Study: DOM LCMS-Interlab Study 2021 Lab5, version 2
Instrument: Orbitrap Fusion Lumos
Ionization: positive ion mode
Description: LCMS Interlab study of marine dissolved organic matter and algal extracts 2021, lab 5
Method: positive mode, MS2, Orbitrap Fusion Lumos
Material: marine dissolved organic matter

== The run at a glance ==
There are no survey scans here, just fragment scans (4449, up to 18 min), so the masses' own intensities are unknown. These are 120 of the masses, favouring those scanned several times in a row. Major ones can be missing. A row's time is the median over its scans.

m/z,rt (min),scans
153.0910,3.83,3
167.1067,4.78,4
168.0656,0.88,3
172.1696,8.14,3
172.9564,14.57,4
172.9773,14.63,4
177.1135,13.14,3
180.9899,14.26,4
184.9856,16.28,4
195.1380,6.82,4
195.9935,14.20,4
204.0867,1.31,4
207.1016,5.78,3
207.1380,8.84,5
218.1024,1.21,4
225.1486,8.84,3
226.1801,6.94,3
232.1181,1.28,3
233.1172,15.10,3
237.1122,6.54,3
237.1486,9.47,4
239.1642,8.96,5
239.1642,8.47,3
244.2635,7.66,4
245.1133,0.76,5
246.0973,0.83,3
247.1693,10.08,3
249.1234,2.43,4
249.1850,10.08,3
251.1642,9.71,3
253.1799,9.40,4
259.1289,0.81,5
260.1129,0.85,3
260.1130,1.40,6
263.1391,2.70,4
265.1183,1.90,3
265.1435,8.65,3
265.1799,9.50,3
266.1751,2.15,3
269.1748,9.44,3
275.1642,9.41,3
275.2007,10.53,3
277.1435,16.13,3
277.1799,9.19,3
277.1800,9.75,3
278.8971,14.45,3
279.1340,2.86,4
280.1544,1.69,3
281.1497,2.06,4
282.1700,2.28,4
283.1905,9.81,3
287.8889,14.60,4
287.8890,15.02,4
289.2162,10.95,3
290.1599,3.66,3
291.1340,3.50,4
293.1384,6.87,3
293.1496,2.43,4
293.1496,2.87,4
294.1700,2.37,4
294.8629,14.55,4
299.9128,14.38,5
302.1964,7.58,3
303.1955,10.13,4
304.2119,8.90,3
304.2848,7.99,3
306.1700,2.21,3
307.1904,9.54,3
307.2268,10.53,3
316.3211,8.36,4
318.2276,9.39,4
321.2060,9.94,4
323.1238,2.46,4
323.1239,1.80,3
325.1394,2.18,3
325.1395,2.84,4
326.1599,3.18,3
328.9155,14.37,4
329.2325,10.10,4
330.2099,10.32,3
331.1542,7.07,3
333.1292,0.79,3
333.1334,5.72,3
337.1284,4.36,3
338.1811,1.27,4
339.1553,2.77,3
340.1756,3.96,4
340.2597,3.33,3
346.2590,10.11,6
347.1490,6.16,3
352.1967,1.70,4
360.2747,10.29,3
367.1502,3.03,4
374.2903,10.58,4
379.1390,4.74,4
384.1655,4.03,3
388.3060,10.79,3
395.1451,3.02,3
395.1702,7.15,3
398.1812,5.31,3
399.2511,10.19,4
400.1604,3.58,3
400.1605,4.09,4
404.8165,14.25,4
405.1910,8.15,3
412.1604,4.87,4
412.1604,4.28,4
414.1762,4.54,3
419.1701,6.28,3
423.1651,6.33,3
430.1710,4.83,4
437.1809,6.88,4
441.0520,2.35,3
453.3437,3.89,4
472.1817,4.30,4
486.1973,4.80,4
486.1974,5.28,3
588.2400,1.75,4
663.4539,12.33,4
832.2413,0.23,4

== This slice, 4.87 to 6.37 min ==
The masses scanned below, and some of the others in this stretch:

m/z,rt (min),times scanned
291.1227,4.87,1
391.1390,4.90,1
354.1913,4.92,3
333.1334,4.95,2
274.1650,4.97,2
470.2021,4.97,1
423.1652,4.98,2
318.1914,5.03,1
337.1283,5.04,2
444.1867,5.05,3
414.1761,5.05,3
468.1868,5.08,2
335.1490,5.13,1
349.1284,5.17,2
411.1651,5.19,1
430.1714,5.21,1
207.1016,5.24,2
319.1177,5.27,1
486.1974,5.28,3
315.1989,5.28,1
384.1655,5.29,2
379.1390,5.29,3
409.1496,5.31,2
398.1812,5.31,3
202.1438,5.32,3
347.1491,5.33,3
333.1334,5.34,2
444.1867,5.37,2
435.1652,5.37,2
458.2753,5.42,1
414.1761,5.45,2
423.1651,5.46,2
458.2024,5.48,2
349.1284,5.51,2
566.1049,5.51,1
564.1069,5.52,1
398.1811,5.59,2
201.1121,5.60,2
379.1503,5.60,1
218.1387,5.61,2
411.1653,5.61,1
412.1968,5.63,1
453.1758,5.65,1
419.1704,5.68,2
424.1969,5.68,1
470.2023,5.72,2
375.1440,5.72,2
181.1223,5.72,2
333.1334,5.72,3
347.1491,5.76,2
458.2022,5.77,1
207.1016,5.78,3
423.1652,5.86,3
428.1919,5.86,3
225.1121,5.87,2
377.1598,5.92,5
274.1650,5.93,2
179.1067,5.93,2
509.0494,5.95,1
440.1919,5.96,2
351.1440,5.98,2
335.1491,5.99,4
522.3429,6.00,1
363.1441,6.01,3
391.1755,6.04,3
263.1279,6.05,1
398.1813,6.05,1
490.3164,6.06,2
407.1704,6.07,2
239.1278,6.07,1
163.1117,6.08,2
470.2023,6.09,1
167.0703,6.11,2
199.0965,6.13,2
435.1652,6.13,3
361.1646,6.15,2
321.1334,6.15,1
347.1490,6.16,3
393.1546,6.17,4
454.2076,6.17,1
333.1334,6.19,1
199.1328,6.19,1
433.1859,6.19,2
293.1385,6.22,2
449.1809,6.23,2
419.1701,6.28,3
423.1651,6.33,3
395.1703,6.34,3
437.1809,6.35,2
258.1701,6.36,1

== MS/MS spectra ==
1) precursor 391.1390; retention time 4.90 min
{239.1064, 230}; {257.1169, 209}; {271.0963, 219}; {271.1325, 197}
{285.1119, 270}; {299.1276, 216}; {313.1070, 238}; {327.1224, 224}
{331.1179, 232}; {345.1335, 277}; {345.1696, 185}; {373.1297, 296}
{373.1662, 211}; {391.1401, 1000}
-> Likely formula C20H22O8 ([M+H]+, ion C20H23O8+). (p = 0.86).
Ranked candidates for C20H22O8 [M+H]+:
- COC(=O)C(C)c1oc(=O)cc2c1CC1OC(=O)C3(C)C(O)C4OC4C2(C)C13 (0.22)
- other (0.78)
Peak assignments:
- 239.1064 = C16H15O2+
- 257.1169 = C16H17O3+
- 271.0963 = C16H15O4+
- 271.1325 = C17H19O3+
- 285.1119 = C17H17O4+
- 299.1276 = C18H19O4+
- 313.1070 = C18H17O5+
- 327.1224 = C19H19O5+
- 331.1179 = C18H19O6+
- 345.1335 = C19H21O6+
- 391.1401 = C20H23O8+ (precursor)

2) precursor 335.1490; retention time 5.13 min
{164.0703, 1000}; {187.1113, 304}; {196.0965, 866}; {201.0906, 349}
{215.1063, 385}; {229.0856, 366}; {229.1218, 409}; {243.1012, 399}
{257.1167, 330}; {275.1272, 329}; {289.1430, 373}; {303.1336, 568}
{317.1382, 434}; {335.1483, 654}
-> Likely formula C18H22O6 ([M+H]+, ion C18H23O6+). (p = 0.83).
Peak assignments:
- 187.1113 = C13H15O+
- 201.0906 = C13H13O2+
- 215.1063 = C14H15O2+
- 229.0856 = C14H13O3+
- 229.1218 = C15H17O2+
- 243.1012 = C15H15O3+
- 257.1167 = C16H17O3+
- 275.1272 = C16H19O4+
- 289.1430 = C17H21O4+
- 317.1382 = C18H21O5+
- 335.1483 = C18H23O6+ (precursor)

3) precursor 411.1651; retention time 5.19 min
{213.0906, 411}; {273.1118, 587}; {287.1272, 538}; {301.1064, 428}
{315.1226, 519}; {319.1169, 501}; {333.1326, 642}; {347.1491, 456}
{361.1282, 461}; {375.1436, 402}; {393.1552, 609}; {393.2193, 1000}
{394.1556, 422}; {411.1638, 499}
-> Likely formula C20H26O9 ([M+H]+, ion C20H27O9+). (p = 0.91).
Peak assignments:
- 213.0906 = C14H13O2+
- 273.1118 = C16H17O4+
- 287.1272 = C17H19O4+
- 301.1064 = C17H17O5+
- 315.1226 = C18H19O5+
- 319.1169 = C17H19O6+
- 333.1326 = C18H21O6+
- 347.1491 = C19H23O6+
- 361.1282 = C19H21O7+
- 375.1436 = C20H23O7+
- 411.1638 = C20H27O9+ (precursor)

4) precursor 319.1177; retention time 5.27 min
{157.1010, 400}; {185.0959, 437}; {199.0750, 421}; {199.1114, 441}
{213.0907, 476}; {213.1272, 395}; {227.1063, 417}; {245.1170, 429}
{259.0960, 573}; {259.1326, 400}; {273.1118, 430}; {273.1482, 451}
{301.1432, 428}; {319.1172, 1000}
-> Likely formula C17H18O6 ([M+H]+, ion C17H19O6+). (p = 0.81).
Peak assignments:
- 157.1010 = C12H13+
- 185.0959 = C13H13O+
- 199.0750 = C13H11O2+
- 199.1114 = C14H15O+
- 213.0907 = C14H13O2+
- 213.1272 = C15H17O+
- 227.1063 = C15H15O2+
- 245.1170 = C15H17O3+
- 259.0960 = C15H15O4+
- 273.1118 = C16H17O4+
- 319.1172 = C17H19O6+ (precursor)

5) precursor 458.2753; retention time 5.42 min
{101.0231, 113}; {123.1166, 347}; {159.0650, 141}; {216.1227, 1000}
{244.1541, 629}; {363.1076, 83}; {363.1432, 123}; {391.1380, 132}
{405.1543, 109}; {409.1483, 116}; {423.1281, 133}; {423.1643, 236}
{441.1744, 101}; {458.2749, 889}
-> [M+H]+ of C23H39NO8; best candidate, uncertain: CCCOC(=O)CCC(=O)OC1CC(C)(C)N(CCOC(=O)CCC(=O)OC)C(C)(C)C1. This scan alone may not settle the call. (p = 0.58).
Ranked candidates for C23H39NO8 [M+H]+:
- CCCOC(=O)CCC(=O)OC1CC(C)(C)N(CCOC(=O)CCC(=O)OC)C(C)(C)C1 (0.58)
- other (0.42)
Peak assignments:
- 101.0231 = C4H5O3+
- 123.1166 = C9H15+
- 159.0650 = C7H11O4+
- 216.1227 = C10H18NO4+
- 244.1541 = C12H22NO4+
- 458.2749 = C23H40NO8+ (precursor)

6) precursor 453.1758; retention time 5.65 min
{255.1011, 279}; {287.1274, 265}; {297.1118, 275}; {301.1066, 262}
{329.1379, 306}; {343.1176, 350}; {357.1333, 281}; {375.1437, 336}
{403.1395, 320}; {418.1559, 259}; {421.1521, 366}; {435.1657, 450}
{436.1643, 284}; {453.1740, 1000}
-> Best ion formula, uncertain: C22H29O10+. (p = 0.85).
Peak assignments:
- 255.1011 = C16H15O3+
- 287.1274 = C17H19O4+
- 301.1066 = C17H17O5+
- 329.1379 = C19H21O5+
- 343.1176 = C19H19O6+
- 357.1333 = C20H21O6+
- 375.1437 = C20H23O7+
- 453.1740 = C22H29O10+ (precursor)

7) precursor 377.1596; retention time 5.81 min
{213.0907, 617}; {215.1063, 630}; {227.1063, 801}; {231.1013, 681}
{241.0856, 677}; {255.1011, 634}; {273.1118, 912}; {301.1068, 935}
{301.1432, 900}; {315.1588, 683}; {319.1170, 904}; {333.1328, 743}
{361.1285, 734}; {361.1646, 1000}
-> The ion is C20H25O7+. (p = 0.99).
Peak assignments:
- 213.0907 = C14H13O2+
- 215.1063 = C14H15O2+
- 227.1063 = C15H15O2+
- 231.1013 = C14H15O3+
- 241.0856 = C15H13O3+
- 255.1011 = C16H15O3+
- 273.1118 = C16H17O4+
- 301.1068 = C17H17O5+
- 301.1432 = C18H21O4+
- 315.1588 = C19H23O4+
- 319.1170 = C17H19O6+
- 333.1328 = C18H21O6+
- 361.1285 = C19H21O7+

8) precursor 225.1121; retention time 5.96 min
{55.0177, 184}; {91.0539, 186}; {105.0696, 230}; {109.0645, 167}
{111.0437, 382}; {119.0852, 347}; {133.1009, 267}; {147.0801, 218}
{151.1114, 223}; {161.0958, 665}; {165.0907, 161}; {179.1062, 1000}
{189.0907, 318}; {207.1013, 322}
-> The ion is C12H17O4+. (p = 1.00).
Peak assignments:
- 55.0177 = C3H3O+
- 91.0539 = C7H7+
- 105.0696 = C8H9+
- 109.0645 = C7H9O+
- 111.0437 = C6H7O2+
- 119.0852 = C9H11+
- 133.1009 = C10H13+
- 147.0801 = C10H11O+
- 151.1114 = C10H15O+
- 161.0958 = C11H13O+
- 165.0907 = C10H13O2+
- 179.1062 = C11H15O2+
- 189.0907 = C12H13O2+
- 207.1013 = C12H15O3+

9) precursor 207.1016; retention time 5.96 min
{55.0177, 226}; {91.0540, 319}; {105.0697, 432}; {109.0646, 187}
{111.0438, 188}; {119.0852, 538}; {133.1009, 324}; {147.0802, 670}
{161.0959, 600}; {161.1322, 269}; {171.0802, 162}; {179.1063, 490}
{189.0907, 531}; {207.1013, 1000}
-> The ion is C12H15O3+. (p = 1.00).
Peak assignments:
- 55.0177 = C3H3O+
- 91.0540 = C7H7+
- 105.0697 = C8H9+
- 109.0646 = C7H9O+
- 111.0438 = C6H7O2+
- 119.0852 = C9H11+
- 133.1009 = C10H13+
- 147.0802 = C10H11O+
- 161.0959 = C11H13O+
- 171.0802 = C12H11O+
- 179.1063 = C11H15O2+
- 189.0907 = C12H13O2+
- 207.1013 = C12H15O3+ (precursor)

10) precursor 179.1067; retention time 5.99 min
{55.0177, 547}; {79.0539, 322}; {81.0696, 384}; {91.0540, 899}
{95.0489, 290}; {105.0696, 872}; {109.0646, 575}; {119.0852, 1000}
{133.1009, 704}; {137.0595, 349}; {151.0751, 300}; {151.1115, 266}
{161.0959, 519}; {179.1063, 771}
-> The ion is C11H15O2+. (p = 1.00).
Peak assignments:
- 55.0177 = C3H3O+
- 79.0539 = C6H7+
- 81.0696 = C6H9+
- 91.0540 = C7H7+
- 95.0489 = C6H7O+
- 105.0696 = C8H9+
- 109.0646 = C7H9O+
- 119.0852 = C9H11+
- 133.1009 = C10H13+
- 137.0595 = C8H9O2+
- 151.0751 = C9H11O2+
- 151.1115 = C10H15O+
- 161.0959 = C11H13O+
- 179.1063 = C11H15O2+ (precursor)

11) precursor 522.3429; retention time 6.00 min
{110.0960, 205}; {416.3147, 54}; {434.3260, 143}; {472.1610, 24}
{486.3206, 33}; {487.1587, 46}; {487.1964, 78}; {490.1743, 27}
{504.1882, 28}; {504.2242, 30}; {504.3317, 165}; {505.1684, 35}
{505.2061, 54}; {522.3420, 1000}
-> Candidate ion formulas, none certain: C29H48NO7+, score 0.85. Top candidate: [M+H]+ of C29H47NO7. Assuming C29H48NO7+: peaks explained: 504.3317 C29H46NO6+, 486.3206 C29H44NO5+, 434.3260 C26H44NO4+, 416.3147 C26H42NO3+, 110.0960 C7H12N+. Precursor loses H2O to 504.3317, 2 H2O to 486.3206.

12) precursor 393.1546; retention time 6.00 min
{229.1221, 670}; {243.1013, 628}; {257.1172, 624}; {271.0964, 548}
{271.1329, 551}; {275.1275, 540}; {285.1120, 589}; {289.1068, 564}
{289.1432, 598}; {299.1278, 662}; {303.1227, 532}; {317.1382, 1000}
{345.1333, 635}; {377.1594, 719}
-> Best ion formula, uncertain: C20H25O8+. (p = 0.84).
Peak assignments:
- 229.1221 = C15H17O2+
- 243.1013 = C15H15O3+
- 257.1172 = C16H17O3+
- 271.0964 = C16H15O4+
- 271.1329 = C17H19O3+
- 275.1275 = C16H19O4+
- 285.1120 = C17H17O4+
- 289.1068 = C16H17O5+
- 289.1432 = C17H21O4+
- 299.1278 = C18H19O4+
- 303.1227 = C17H19O5+
- 317.1382 = C18H21O5+
- 345.1333 = C19H21O6+

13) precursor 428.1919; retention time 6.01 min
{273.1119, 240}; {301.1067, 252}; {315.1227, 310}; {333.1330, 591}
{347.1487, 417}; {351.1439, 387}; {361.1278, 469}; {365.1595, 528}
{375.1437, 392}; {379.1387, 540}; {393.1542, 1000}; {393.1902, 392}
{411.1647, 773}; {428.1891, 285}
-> Likely formula C20H26O9 ([M+NH4]+, ion C20H30NO9+). (p = 0.97).
Peak assignments:
- 301.1067 = C17H17O5+
- 315.1227 = C18H19O5+
- 333.1330 = C18H21O6+
- 347.1487 = C19H23O6+
- 351.1439 = C18H23O7+
- 361.1278 = C19H21O7+
- 365.1595 = C19H25O7+
- 375.1437 = C20H23O7+
- 379.1387 = C19H23O8+
- 393.1542 = C20H25O8+
- 411.1647 = C20H27O9+
- 428.1891 = C20H30NO9+ (precursor)

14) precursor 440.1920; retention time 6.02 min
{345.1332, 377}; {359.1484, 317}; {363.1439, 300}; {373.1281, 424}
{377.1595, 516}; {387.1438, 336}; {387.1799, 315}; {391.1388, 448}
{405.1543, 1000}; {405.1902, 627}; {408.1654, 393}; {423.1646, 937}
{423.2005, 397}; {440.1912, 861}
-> The ion is C21H30NO9+. (p = 1.00).
Peak assignments:
- 345.1332 = C19H21O6+
- 359.1484 = C20H23O6+
- 363.1439 = C19H23O7+
- 373.1281 = C20H21O7+
- 377.1595 = C20H25O7+
- 387.1438 = C21H23O7+
- 391.1388 = C20H23O8+
- 405.1543 = C21H25O8+
- 408.1654 = C20H26NO8+
- 423.1646 = C21H27O9+
- 440.1912 = C21H30NO9+ (precursor)

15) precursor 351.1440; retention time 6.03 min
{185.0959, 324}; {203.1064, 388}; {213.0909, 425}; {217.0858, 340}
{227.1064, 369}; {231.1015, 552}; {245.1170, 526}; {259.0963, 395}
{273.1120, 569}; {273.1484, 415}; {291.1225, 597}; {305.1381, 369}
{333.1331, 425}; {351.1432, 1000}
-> The ion is C18H23O7+. (p = 1.00).
Peak assignments:
- 185.0959 = C13H13O+
- 203.1064 = C13H15O2+
- 213.0909 = C14H13O2+
- 217.0858 = C13H13O3+
- 227.1064 = C15H15O2+
- 231.1015 = C14H15O3+
- 245.1170 = C15H17O3+
- 259.0963 = C15H15O4+
- 273.1120 = C16H17O4+
- 273.1484 = C17H21O3+
- 291.1225 = C16H19O5+
- 305.1381 = C17H21O5+
- 333.1331 = C18H21O6+
- 351.1432 = C18H23O7+ (precursor)

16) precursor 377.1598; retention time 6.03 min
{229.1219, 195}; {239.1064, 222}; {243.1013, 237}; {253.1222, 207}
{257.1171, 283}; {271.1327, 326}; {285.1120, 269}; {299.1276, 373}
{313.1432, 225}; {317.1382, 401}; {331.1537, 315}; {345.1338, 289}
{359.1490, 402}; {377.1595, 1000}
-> The ion is C20H25O7+. (p = 1.00).
Peak assignments:
- 229.1219 = C15H17O2+
- 239.1064 = C16H15O2+
- 243.1013 = C15H15O3+
- 253.1222 = C17H17O2+
- 257.1171 = C16H17O3+
- 271.1327 = C17H19O3+
- 285.1120 = C17H17O4+
- 299.1276 = C18H19O4+
- 313.1432 = C19H21O4+
- 317.1382 = C18H21O5+
- 331.1537 = C19H23O5+
- 359.1490 = C20H23O6+
- 377.1595 = C20H25O7+ (precursor)

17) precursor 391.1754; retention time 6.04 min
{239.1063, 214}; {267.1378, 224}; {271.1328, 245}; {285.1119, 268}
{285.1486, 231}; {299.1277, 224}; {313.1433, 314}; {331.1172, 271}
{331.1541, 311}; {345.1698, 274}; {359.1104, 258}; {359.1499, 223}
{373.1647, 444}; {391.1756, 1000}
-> Likely formula C21H26O7 ([M+H]+, ion C21H27O7+). (p = 0.92).
Peak assignments:
- 239.1063 = C16H15O2+
- 267.1378 = C18H19O2+
- 271.1328 = C17H19O3+
- 285.1119 = C17H17O4+
- 285.1486 = C18H21O3+
- 299.1277 = C18H19O4+
- 313.1433 = C19H21O4+
- 331.1172 = C18H19O6+
- 331.1541 = C19H23O5+
- 345.1698 = C20H25O5+
- 373.1647 = C21H25O6+
- 391.1756 = C21H27O7+ (precursor)

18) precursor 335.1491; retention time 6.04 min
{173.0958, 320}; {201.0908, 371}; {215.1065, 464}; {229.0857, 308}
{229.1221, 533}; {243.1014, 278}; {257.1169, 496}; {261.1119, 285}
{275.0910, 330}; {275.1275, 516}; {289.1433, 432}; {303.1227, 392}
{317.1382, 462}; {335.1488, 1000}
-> The ion is C18H23O6+. (p = 1.00).
Peak assignments:
- 173.0958 = C12H13O+
- 201.0908 = C13H13O2+
- 215.1065 = C14H15O2+
- 229.0857 = C14H13O3+
- 229.1221 = C15H17O2+
- 243.1014 = C15H15O3+
- 257.1169 = C16H17O3+
- 261.1119 = C15H17O4+
- 275.0910 = C15H15O5+
- 275.1275 = C16H19O4+
- 289.1433 = C17H21O4+
- 303.1227 = C17H19O5+
- 317.1382 = C18H21O5+
- 335.1488 = C18H23O6+ (precursor)

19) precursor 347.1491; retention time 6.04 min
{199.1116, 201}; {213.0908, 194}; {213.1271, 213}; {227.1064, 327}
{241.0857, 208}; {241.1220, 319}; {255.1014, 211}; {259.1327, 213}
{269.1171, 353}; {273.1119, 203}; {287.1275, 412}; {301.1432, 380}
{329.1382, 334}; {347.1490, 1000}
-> The ion is C19H23O6+. Possibly formed in the source. (p = 1.00).
Peak assignments:
- 199.1116 = C14H15O+
- 213.0908 = C14H13O2+
- 213.1271 = C15H17O+
- 227.1064 = C15H15O2+
- 241.0857 = C15H13O3+
- 241.1220 = C16H17O2+
- 255.1014 = C16H15O3+
- 259.1327 = C16H19O3+
- 269.1171 = C17H17O3+
- 273.1119 = C16H17O4+
- 287.1275 = C17H19O4+
- 301.1432 = C18H21O4+
- 329.1382 = C19H21O5+
- 347.1490 = C19H23O6+ (precursor)

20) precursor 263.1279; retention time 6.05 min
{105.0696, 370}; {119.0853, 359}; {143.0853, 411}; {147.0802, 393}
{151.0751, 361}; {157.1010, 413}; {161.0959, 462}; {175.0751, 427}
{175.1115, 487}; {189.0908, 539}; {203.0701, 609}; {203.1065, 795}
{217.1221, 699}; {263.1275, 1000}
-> The ion is C15H19O4+. (p = 1.00).
Peak assignments:
- 105.0696 = C8H9+
- 119.0853 = C9H11+
- 143.0853 = C11H11+
- 147.0802 = C10H11O+
- 151.0751 = C9H11O2+
- 157.1010 = C12H13+
- 161.0959 = C11H13O+
- 175.0751 = C11H11O2+
- 175.1115 = C12H15O+
- 189.0908 = C12H13O2+
- 203.0701 = C12H11O3+
- 203.1065 = C13H15O2+
- 217.1221 = C14H17O2+
- 263.1275 = C15H19O4+ (precursor)

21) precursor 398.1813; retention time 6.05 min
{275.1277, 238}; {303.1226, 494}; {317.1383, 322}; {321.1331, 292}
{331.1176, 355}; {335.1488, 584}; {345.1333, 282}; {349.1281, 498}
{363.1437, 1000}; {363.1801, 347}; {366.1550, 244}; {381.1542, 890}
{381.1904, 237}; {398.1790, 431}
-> The ion is C19H28NO8+. (p = 1.00).
Peak assignments:
- 275.1277 = C16H19O4+
- 303.1226 = C17H19O5+
- 317.1383 = C18H21O5+
- 321.1331 = C17H21O6+
- 331.1176 = C18H19O6+
- 335.1488 = C18H23O6+
- 345.1333 = C19H21O6+
- 349.1281 = C18H21O7+
- 363.1437 = C19H23O7+
- 366.1550 = C18H24NO7+
- 381.1542 = C19H25O8+
- 398.1790 = C19H28NO8+ (precursor)

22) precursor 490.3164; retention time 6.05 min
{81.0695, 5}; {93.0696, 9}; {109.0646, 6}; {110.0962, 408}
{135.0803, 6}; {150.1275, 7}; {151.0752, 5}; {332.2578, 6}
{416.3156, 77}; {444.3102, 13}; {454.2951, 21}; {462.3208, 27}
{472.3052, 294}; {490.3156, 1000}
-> The ion is C28H44NO6+. (p = 1.00).
Peak assignments:
- 110.0962 = C7H12N+
- 416.3156 = C26H42NO3+
- 454.2951 = C28H40NO4+
- 462.3208 = C27H44NO5+
- 472.3052 = C28H42NO5+
- 490.3156 = C28H44NO6+ (precursor)

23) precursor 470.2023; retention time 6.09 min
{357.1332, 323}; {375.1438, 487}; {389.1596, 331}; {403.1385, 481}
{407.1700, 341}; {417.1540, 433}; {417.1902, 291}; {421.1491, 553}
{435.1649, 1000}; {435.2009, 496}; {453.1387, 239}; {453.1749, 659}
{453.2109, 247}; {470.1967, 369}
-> Likely formula C22H28O10 ([M+NH4]+, ion C22H32NO10+). (p = 0.97).
Peak assignments:
- 357.1332 = C20H21O6+
- 375.1438 = C20H23O7+
- 389.1596 = C21H25O7+
- 403.1385 = C21H23O8+
- 407.1700 = C21H27O8+
- 417.1540 = C22H25O8+
- 421.1491 = C21H25O9+
- 435.1649 = C22H27O9+
- 453.1749 = C22H29O10+
- 470.1967 = C22H32NO10+ (precursor)

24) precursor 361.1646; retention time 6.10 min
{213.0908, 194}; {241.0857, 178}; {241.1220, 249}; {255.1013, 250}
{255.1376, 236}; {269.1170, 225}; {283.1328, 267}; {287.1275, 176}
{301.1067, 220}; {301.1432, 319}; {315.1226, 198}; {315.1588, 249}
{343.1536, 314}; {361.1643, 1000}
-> The ion is C20H25O6+. Possibly formed in the source. (p = 1.00).
Peak assignments:
- 213.0908 = C14H13O2+
- 241.0857 = C15H13O3+
- 241.1220 = C16H17O2+
- 255.1013 = C16H15O3+
- 255.1376 = C17H19O2+
- 269.1170 = C17H17O3+
- 283.1328 = C18H19O3+
- 287.1275 = C17H19O4+
- 301.1067 = C17H17O5+
- 301.1432 = C18H21O4+
- 315.1226 = C18H19O5+
- 315.1588 = C19H23O4+
- 343.1536 = C20H23O5+
- 361.1643 = C20H25O6+ (precursor)

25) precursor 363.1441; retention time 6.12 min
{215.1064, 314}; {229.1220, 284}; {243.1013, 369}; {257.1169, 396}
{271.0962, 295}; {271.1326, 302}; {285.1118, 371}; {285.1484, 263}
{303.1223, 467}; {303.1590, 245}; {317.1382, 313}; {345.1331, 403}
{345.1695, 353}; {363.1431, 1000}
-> The ion is C19H23O7+. (p = 1.00).
Peak assignments:
- 215.1064 = C14H15O2+
- 229.1220 = C15H17O2+
- 243.1013 = C15H15O3+
- 257.1169 = C16H17O3+
- 271.0962 = C16H15O4+
- 271.1326 = C17H19O3+
- 285.1118 = C17H17O4+
- 285.1484 = C18H21O3+
- 303.1223 = C17H19O5+
- 317.1382 = C18H21O5+
- 345.1331 = C19H21O6+
- 363.1431 = C19H23O7+ (precursor)

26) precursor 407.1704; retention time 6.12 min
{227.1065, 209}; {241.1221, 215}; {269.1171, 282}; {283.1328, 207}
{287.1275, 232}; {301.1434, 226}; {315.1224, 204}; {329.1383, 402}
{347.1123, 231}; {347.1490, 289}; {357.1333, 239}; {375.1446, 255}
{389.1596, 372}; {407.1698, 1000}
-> Best ion formula, uncertain: C21H27O8+. (p = 0.88).
Peak assignments:
- 227.1065 = C15H15O2+
- 241.1221 = C16H17O2+
- 269.1171 = C17H17O3+
- 283.1328 = C18H19O3+
- 287.1275 = C17H19O4+
- 301.1434 = C18H21O4+
- 315.1224 = C18H19O5+
- 329.1383 = C19H21O5+
- 347.1123 = C18H19O7+
- 347.1490 = C19H23O6+
- 357.1333 = C20H21O6+
- 389.1596 = C21H25O7+
- 407.1698 = C21H27O8+ (precursor)

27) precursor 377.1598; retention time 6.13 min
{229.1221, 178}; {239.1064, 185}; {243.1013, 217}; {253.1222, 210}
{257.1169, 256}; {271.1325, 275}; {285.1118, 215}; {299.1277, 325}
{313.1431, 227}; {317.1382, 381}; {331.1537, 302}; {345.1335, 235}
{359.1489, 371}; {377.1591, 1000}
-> The ion is C20H25O7+. (p = 1.00).
Peak assignments:
- 229.1221 = C15H17O2+
- 239.1064 = C16H15O2+
- 243.1013 = C15H15O3+
- 253.1222 = C17H17O2+
- 257.1169 = C16H17O3+
- 271.1325 = C17H19O3+
- 285.1118 = C17H17O4+
- 299.1277 = C18H19O4+
- 313.1431 = C19H21O4+
- 317.1382 = C18H21O5+
- 331.1537 = C19H23O5+
- 345.1335 = C19H21O6+
- 359.1489 = C20H23O6+
- 377.1591 = C20H25O7+ (precursor)

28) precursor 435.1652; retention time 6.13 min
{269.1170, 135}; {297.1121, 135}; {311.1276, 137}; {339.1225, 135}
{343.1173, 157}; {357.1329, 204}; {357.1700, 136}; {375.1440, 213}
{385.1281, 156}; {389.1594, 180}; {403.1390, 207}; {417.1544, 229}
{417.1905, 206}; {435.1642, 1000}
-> Comes out with scan 23, and the two masses fit one molecule, C22H28O10, as [M+NH4]+ there and [M+H-H2O]+ here. The ion is then C22H27O9+.
Peak assignments:
- 269.1170 = C17H17O3+
- 297.1121 = C18H17O4+
- 311.1276 = C19H19O4+
- 339.1225 = C20H19O5+
- 343.1173 = C19H19O6+
- 357.1329 = C20H21O6+
- 357.1700 = C21H25O5+
- 375.1440 = C20H23O7+
- 385.1281 = C21H21O7+
- 389.1594 = C21H25O7+
- 403.1390 = C21H23O8+
- 417.1544 = C22H25O8+
- 435.1642 = C22H27O9+ (precursor)

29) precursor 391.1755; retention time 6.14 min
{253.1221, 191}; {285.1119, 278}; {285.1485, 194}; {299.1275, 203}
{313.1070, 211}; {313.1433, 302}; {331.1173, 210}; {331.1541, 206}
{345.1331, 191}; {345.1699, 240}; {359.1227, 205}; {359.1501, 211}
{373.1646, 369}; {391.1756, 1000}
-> The ion is C21H27O7+. (p = 0.95).
Peak assignments:
- 253.1221 = C17H17O2+
- 285.1119 = C17H17O4+
- 285.1485 = C18H21O3+
- 299.1275 = C18H19O4+
- 313.1070 = C18H17O5+
- 313.1433 = C19H21O4+
- 331.1173 = C18H19O6+
- 331.1541 = C19H23O5+
- 345.1331 = C19H21O6+
- 345.1699 = C20H25O5+
- 373.1646 = C21H25O6+
- 391.1756 = C21H27O7+ (precursor)

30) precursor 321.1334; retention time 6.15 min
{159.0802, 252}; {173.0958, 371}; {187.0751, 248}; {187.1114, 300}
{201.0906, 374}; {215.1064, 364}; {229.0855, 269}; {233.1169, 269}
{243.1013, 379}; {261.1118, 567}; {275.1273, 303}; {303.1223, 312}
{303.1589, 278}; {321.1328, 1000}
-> The ion is C17H21O6+. (p = 1.00).
Peak assignments:
- 159.0802 = C11H11O+
- 173.0958 = C12H13O+
- 187.0751 = C12H11O2+
- 187.1114 = C13H15O+
- 201.0906 = C13H13O2+
- 215.1064 = C14H15O2+
- 229.0855 = C14H13O3+
- 233.1169 = C14H17O3+
- 243.1013 = C15H15O3+
- 261.1118 = C15H17O4+
- 275.1273 = C16H19O4+
- 303.1223 = C17H19O5+
- 321.1328 = C17H21O6+ (precursor)

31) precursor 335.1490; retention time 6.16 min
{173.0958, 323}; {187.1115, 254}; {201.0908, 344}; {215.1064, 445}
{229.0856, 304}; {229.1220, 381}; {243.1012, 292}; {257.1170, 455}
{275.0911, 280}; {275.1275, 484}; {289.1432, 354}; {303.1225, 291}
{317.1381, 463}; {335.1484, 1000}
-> The ion is C18H23O6+. (p = 1.00).
Peak assignments:
- 173.0958 = C12H13O+
- 187.1115 = C13H15O+
- 201.0908 = C13H13O2+
- 215.1064 = C14H15O2+
- 229.0856 = C14H13O3+
- 229.1220 = C15H17O2+
- 243.1012 = C15H15O3+
- 257.1170 = C16H17O3+
- 275.0911 = C15H15O5+
- 275.1275 = C16H19O4+
- 289.1432 = C17H21O4+
- 303.1225 = C17H19O5+
- 317.1381 = C18H21O5+
- 335.1484 = C18H23O6+ (precursor)

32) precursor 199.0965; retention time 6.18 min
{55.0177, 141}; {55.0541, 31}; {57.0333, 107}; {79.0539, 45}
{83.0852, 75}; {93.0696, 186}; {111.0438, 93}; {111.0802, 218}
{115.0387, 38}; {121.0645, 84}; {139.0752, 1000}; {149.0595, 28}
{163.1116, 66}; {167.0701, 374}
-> The ion is C10H15O4+. (p = 1.00).
Peak assignments:
- 55.0177 = C3H3O+
- 57.0333 = C3H5O+
- 79.0539 = C6H7+
- 83.0852 = C6H11+
- 93.0696 = C7H9+
- 111.0438 = C6H7O2+
- 111.0802 = C7H11O+
- 121.0645 = C8H9O+
- 139.0752 = C8H11O2+
- 167.0701 = C9H11O3+

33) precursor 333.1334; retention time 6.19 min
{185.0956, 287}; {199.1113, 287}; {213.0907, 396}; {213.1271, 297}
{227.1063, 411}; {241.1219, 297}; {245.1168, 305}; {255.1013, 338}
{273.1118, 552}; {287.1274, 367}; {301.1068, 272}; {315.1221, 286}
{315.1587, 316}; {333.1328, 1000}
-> The ion is C18H21O6+. (p = 0.99).
Peak assignments:
- 185.0956 = C13H13O+
- 199.1113 = C14H15O+
- 213.0907 = C14H13O2+
- 213.1271 = C15H17O+
- 227.1063 = C15H15O2+
- 241.1219 = C16H17O2+
- 245.1168 = C15H17O3+
- 255.1013 = C16H15O3+
- 273.1118 = C16H17O4+
- 287.1274 = C17H19O4+
- 301.1068 = C17H17O5+
- 315.1221 = C18H19O5+
- 333.1328 = C18H21O6+ (precursor)

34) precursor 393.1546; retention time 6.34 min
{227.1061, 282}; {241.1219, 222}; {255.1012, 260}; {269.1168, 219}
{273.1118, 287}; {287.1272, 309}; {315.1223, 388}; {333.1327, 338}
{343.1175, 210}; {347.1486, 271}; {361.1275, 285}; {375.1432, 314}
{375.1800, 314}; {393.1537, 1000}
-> The ion is C20H25O8+. (p = 1.00).
Peak assignments:
- 227.1061 = C15H15O2+
- 241.1219 = C16H17O2+
- 255.1012 = C16H15O3+
- 269.1168 = C17H17O3+
- 273.1118 = C16H17O4+
- 287.1272 = C17H19O4+
- 315.1223 = C18H19O5+
- 333.1327 = C18H21O6+
- 343.1175 = C19H19O6+
- 347.1486 = C19H23O6+
- 361.1275 = C19H21O7+
- 375.1432 = C20H23O7+
- 393.1537 = C20H25O8+ (precursor)

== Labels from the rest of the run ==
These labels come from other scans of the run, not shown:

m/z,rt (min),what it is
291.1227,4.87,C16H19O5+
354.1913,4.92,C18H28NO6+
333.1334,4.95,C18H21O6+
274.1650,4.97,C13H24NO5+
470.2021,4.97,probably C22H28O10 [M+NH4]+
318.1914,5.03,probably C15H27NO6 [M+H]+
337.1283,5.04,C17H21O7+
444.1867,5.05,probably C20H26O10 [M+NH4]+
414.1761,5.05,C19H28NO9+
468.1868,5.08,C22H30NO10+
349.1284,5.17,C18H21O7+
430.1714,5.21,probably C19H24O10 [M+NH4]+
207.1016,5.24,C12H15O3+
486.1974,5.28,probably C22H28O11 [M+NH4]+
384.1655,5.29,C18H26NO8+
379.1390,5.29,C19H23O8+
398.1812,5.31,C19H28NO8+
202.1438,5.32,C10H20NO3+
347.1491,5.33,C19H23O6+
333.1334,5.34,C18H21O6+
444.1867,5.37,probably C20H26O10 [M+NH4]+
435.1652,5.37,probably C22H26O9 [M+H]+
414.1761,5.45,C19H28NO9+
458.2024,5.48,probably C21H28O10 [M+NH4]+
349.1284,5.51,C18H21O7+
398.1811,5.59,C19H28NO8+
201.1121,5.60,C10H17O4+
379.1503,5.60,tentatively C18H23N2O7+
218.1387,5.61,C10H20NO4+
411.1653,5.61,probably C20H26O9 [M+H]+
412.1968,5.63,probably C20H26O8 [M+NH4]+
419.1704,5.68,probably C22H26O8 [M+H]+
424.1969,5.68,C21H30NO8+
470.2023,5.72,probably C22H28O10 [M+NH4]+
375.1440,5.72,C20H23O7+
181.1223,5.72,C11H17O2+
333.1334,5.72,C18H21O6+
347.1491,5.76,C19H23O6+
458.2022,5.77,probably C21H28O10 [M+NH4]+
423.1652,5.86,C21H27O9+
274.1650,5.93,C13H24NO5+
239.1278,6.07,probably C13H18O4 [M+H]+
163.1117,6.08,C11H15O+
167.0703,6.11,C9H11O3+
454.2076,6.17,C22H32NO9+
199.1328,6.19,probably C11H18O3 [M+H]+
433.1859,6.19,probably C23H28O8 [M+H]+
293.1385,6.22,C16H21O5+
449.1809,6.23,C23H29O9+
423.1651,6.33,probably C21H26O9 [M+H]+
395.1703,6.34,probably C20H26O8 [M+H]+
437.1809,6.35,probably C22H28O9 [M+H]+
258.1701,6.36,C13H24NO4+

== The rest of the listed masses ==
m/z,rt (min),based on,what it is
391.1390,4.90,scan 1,probably C20H22O8 [M+H]+
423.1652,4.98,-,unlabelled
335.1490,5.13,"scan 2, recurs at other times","probably C18H22O6 [M+H]+ (perhaps background, or a peak's tail)"
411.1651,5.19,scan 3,probably C20H26O9 [M+H]+
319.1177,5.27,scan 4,probably C17H18O6 [M+H]+
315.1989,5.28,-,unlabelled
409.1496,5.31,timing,probably [M+H-H2O]+ of the molecule that gives 444.1867 (C20H26O10)
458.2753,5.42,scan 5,"tentatively CCCOC(=O)CCC(=O)OC1CC(C)(C)N(CCOC(=O)CCC(=O)OC)C(C)(C)C1, C23H39NO8 [M+H]+, usually a lab contaminant"
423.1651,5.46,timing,probably [M+H-H2O]+ of the molecule that gives 458.2024 (C21H28O10)
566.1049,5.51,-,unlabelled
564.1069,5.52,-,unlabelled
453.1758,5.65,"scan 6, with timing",probably [M+H]+ of the molecule that gives 470.2023 (C22H28O10)
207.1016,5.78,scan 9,C12H15O3+
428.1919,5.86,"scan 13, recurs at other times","probably C20H26O9 [M+NH4]+ (perhaps background, or a peak's tail)"
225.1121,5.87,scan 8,C12H17O4+
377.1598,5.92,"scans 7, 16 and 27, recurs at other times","C20H25O7+ (perhaps background, or a peak's tail)"
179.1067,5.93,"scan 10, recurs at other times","C11H15O2+ (perhaps background, or a peak's tail)"
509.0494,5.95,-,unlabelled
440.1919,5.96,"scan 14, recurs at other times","C21H30NO9+ (perhaps background, or a peak's tail)"
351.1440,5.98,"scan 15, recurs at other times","C18H23O7+ (perhaps background, or a peak's tail)"
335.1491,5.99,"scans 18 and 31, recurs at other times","C18H23O6+ (perhaps background, or a peak's tail)"
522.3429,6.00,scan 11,unlabelled
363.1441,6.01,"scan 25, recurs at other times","C19H23O7+ (perhaps background, or a peak's tail)"
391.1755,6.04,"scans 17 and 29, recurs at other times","probably C21H26O7 [M+H]+ (perhaps background, or a peak's tail)"
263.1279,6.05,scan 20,C15H19O4+
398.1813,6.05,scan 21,C19H28NO8+
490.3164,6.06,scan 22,C28H44NO6+
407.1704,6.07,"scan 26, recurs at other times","tentatively C21H27O8+ (perhaps background, or a peak's tail)"
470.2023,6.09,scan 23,probably C22H28O10 [M+NH4]+
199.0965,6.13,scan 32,C10H15O4+
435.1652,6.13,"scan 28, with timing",probably [M+H-H2O]+ of the molecule that gives 470.2023 (C22H28O10)
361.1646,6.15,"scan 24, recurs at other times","C20H25O6+ (perhaps background, or a peak's tail)"
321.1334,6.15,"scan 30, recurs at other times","C17H21O6+ (perhaps background, or a peak's tail)"
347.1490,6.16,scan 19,C19H23O6+
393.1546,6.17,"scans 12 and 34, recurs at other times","tentatively C20H25O8+ (perhaps background, or a peak's tail)"
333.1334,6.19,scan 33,C18H21O6+
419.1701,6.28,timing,probably [M+H-H2O]+ of the molecule that gives 437.1809 (C22H28O9)

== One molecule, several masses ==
- At 5.37 min, 2 masses probably come from one molecule, C20H26O10: 444.1867 [M+NH4]+ and 409.1496 [M+H-H2O]+.
- At 5.48 min, 2 masses probably come from one molecule, C21H28O10: 458.2024 [M+NH4]+ and 423.1651 [M+H-H2O]+.
- At 5.72 min, 2 masses probably come from one molecule, C22H28O10: 470.2023 [M+NH4]+ and 453.1758 [M+H]+.
- At 6.09 min, 2 masses probably come from one molecule, C22H28O10: 470.2023 [M+NH4]+ and 435.1652 [M+H-H2O]+.
- At 6.35 min, 2 masses probably come from one molecule, C22H28O9: 437.1809 [M+H]+ and 419.1701 [M+H-H2O]+.